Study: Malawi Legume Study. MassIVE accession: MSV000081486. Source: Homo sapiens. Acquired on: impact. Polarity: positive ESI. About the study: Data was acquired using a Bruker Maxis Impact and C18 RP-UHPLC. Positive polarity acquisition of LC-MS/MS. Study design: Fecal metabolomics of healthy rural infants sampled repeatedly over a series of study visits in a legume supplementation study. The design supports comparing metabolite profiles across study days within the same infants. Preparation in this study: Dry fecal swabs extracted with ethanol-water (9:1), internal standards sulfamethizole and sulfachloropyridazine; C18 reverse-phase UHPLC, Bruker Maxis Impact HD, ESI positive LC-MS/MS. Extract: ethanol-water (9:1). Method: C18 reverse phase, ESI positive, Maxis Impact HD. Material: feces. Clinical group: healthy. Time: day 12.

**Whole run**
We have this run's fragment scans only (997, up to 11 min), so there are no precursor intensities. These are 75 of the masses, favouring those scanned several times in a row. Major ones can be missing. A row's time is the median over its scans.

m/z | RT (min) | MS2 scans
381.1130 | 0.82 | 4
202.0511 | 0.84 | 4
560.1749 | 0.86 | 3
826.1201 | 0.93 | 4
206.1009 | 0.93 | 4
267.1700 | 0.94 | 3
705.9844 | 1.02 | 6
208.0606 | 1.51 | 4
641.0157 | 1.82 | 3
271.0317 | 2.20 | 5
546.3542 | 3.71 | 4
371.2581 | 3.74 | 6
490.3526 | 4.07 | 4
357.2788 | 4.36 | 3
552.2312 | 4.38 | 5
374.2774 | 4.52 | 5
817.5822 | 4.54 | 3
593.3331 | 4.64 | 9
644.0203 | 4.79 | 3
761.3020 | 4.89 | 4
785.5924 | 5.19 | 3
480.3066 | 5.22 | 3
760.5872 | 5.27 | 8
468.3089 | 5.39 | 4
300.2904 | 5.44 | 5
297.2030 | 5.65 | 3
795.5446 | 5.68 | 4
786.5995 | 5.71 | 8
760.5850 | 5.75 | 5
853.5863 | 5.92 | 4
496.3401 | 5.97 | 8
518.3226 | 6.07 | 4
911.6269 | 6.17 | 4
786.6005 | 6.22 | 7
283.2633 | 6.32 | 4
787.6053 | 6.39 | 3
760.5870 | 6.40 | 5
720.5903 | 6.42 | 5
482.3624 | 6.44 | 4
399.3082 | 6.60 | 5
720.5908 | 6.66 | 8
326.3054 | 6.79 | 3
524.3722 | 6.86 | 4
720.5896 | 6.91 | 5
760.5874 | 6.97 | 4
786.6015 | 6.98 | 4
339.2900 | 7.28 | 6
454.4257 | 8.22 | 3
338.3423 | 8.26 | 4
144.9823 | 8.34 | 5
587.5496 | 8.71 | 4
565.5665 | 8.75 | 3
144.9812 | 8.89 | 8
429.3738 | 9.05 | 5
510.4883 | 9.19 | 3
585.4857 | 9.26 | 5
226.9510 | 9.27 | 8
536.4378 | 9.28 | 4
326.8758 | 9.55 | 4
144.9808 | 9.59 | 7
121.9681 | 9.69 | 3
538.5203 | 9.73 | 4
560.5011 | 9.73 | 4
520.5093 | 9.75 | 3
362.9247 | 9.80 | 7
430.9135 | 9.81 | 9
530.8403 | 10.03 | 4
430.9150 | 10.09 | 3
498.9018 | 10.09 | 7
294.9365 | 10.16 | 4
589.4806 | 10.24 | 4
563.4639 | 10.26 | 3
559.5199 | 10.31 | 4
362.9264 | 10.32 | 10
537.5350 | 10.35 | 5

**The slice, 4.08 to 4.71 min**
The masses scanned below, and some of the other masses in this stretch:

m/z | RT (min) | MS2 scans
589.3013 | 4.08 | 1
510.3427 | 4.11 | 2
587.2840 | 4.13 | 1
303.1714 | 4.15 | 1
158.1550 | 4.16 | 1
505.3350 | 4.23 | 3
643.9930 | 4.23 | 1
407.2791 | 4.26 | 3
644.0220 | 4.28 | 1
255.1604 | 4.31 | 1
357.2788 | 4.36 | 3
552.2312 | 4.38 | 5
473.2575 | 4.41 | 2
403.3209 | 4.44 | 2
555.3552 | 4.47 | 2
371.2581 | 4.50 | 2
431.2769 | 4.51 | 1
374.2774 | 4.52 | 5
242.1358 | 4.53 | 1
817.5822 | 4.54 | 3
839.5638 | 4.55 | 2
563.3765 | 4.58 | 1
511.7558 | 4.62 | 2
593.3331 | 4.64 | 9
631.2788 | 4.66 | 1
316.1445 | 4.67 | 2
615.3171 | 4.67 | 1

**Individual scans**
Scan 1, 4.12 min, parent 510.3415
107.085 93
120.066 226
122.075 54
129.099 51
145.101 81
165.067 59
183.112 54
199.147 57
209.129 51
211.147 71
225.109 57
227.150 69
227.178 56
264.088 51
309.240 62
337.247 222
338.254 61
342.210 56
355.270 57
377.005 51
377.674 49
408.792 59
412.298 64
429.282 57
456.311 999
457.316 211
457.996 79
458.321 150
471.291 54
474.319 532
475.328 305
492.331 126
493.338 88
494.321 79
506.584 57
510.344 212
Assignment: Likely Thr-CA, CC(O)C(NC(=O)CCC(C)C1CCC2C3C(O)CC4CC(O)CCC4(C)C3CC(O)C12C)C(=O)O or a close isomer (C28H47NO7, [M+H]+). Likely class: Steroids and steroid derivatives.
Fragment ions:
107.085 C8H11+
120.066 C4H10NO3+
145.101 C11H13+
199.147 C15H19+
211.147 C16H19+
227.178 C17H23+
264.088 C13H14NO5+
309.240 C19H33O3+
429.282 C23H41O7+ loss of C5H7N
456.311 C28H42NO4+ loss of 3 H2O
474.319 C28H44NO5+ loss of 2 H2O
492.331 C28H46NO6+ loss of H2O
510.344 C28H48NO7+ (precursor)

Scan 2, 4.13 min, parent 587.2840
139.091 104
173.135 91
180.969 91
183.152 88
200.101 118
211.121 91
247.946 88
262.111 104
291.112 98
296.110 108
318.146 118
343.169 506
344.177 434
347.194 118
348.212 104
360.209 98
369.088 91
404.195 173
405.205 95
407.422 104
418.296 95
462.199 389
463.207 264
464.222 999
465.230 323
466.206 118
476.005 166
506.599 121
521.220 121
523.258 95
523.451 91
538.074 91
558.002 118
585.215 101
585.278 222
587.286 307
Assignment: Likely formula C33H38N4O6 ([M+H]+, ion C33H39N4O6+). Likely class: Tetrapyrroles and derivatives. This scan alone may not settle the call.
Fragment ions:
211.121 C14H15N2+
291.112 C18H15N2O2+
343.169 C24H23O2+
344.177 C22H22N3O+
348.212 C15H30N3O6+
360.209 C23H26N3O+
369.088 C22H13N2O4+
462.199 C26H28N3O5+
521.220 C31H29N4O4+
587.286 C33H39N4O6+ (precursor)
Candidates for C33H38N4O6 [M+H]+, with the chance of each:
C=CC1=C(C)C(Cc2[nH]c(C=c3[nH]c(=CC4=NC(=O)C(C)C4=CC)c(C)c3CCC(=O)O)c(CCC(=O)O)c2C)NC1=O 38%
not listed 62%

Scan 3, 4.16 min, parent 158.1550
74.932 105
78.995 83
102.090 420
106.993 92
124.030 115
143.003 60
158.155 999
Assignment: Ion formula probably C9H20NO+.

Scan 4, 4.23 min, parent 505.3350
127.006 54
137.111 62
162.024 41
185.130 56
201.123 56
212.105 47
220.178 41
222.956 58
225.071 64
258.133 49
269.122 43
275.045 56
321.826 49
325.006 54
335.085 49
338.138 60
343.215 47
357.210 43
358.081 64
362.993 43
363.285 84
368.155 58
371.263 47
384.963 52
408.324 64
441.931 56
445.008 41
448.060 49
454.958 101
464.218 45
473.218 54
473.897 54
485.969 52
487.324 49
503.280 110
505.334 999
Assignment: Ion formula probably C24H50NaO9+. This ion alone may not settle the call.

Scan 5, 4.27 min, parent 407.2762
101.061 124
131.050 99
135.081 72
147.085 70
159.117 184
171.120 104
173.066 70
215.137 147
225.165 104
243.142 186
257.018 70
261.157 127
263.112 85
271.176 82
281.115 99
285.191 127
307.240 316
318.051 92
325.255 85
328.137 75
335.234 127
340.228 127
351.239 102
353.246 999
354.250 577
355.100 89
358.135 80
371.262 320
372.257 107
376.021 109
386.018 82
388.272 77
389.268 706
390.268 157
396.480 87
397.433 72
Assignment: Ion formula C24H39O5+; adduct and structure open. This scan alone may not settle the call.

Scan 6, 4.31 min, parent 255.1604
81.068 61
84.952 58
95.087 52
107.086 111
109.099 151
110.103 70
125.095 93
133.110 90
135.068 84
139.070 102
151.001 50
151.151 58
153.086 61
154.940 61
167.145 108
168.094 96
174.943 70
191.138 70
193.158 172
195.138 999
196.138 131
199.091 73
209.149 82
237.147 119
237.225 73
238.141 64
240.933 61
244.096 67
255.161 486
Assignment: Ion formula probably C14H23O4+.
Fragment ions:
107.086 C8H11+
125.095 C8H13O+
167.145 C11H19O+ loss of C3H4O3
193.158 C13H21O+ loss of CH2O3
195.138 C12H19O2+ loss of C2H4O2
237.147 C14H21O3+ loss of H2O
255.161 C14H23O4+ (precursor)

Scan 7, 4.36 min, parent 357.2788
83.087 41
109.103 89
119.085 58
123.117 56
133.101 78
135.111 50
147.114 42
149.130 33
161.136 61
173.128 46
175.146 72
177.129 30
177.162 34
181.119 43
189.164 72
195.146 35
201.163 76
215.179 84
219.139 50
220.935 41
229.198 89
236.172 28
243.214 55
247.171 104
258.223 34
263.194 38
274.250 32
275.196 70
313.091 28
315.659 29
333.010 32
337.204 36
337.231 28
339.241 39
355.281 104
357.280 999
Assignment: Ion formula C24H37O2+; adduct and structure open. Possibly formed in the source.

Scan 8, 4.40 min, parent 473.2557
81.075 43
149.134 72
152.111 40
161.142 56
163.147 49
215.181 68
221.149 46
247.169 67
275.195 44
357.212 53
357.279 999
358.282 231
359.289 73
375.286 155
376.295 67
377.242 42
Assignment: Ion formula C24H41O7S+; adduct and structure open. This scan alone may not settle the call.

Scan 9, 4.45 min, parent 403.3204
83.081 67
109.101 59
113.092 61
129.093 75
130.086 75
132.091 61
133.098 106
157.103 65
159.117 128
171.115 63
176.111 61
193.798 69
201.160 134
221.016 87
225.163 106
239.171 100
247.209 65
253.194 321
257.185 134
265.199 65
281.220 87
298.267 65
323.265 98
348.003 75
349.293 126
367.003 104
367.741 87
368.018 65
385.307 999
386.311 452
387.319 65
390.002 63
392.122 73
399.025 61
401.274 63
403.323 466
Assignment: Ion formula C26H43O3+; adduct and structure open.

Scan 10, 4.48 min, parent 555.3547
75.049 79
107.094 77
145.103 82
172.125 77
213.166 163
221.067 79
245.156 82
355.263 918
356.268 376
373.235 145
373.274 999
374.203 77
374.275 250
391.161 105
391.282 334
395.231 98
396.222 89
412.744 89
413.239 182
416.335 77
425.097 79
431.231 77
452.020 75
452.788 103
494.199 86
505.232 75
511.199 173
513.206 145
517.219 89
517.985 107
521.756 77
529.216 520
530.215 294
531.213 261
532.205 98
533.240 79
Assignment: Ion formula probably C30H51O9+. This scan alone may not settle the call. Much of the strong signal is not assigned to this ion.

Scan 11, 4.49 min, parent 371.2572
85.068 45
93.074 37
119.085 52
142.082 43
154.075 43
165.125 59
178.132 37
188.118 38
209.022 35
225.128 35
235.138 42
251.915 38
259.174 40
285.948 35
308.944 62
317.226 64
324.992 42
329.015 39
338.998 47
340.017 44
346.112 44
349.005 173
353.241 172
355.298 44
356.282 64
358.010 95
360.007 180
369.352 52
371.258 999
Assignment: Ion formula C24H35O3+; adduct and structure open. This scan alone may not settle the call.

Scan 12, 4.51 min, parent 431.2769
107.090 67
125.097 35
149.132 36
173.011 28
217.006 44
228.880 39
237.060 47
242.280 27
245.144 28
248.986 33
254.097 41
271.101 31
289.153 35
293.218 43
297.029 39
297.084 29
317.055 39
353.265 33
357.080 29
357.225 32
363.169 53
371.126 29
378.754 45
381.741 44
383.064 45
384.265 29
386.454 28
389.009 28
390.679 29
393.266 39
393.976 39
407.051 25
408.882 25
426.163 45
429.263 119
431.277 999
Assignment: Ion formula probably C24H40NaO5+. This scan alone may not settle the call.

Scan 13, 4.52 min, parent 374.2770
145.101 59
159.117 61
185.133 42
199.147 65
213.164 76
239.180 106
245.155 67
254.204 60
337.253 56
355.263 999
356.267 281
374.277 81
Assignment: By mass alone: 159.117 C12H15+, 145.101 C11H13+. No confident formula. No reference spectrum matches.

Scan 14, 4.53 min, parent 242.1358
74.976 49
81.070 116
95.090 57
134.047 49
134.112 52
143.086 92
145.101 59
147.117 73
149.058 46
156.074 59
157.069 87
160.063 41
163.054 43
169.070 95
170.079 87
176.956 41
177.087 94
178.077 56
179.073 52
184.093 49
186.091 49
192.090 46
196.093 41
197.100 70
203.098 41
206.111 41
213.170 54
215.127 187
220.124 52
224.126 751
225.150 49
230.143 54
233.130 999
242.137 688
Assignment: Mass differences fit H2O to 224.126. No confident formula. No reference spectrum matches.

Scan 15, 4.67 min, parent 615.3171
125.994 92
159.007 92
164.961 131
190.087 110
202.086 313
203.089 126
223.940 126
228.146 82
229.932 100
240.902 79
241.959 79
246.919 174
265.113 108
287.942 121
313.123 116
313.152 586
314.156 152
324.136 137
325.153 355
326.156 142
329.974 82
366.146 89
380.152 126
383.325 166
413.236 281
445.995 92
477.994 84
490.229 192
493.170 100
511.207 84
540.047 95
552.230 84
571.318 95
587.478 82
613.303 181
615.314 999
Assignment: Likely formula C33H44N4O6 ([M+Na]+, ion C33H44N4NaO6+). This scan alone may not settle the call.
Fragment ions:
190.087 C11H12NO2+
202.086 C12H12NO2+
228.146 C12H19N3Na+
313.123 C22H17O2+
380.152 C22H22NO5+
490.229 C26H33N3NaO5+
511.207 C30H32NaO6+
615.314 C33H44N4NaO6+ (precursor)
Candidates for C33H44N4O6 [M+Na]+, with the chance of each:
Urobilinogen, CCC1=C(C)C(Cc2[nH]c(Cc3[nH]c(CC4NC(=O)C(C)=C4CC)c(C)c3CCC(=O)O)c(CCC(=O)O)c2C)NC1=O 29%
not listed 71%

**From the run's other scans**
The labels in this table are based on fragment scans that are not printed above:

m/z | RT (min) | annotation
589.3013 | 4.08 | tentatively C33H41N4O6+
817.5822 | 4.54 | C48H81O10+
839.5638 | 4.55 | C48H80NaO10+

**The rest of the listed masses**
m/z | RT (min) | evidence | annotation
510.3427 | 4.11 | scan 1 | likely Thr-CA or an isomer, C28H47NO7 [M+H]+
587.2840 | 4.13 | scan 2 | probably C33H38N4O6 [M+H]+
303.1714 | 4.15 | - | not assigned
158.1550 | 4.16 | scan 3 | tentatively C9H20NO+
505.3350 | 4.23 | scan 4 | tentatively C24H50NaO9+
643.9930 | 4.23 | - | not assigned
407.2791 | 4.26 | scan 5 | probably C24H39O5+
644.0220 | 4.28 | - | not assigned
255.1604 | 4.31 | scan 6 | tentatively C14H23O4+
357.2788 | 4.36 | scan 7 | probably C24H37O2+
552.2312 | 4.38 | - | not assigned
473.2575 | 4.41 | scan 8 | probably C24H41O7S+
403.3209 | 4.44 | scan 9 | probably C26H43O3+
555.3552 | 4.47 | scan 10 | tentatively C30H51O9+ (the spectrum may be mixed)
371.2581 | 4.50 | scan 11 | probably C24H35O3+
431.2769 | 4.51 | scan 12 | tentatively C24H40NaO5+
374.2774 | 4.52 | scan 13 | not assigned
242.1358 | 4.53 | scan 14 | not assigned
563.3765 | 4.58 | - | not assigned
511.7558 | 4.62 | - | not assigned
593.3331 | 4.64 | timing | probably [M+H]+ of the molecule that gives 615.3171 (C33H44N4O6)
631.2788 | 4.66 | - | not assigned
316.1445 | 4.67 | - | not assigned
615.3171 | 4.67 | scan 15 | probably C33H44N4O6 [M+Na]+

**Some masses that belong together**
- At 4.67 min, 2 masses probably come from one molecule, C33H44N4O6: 615.3171 [M+Na]+ and 593.3331 [M+H]+.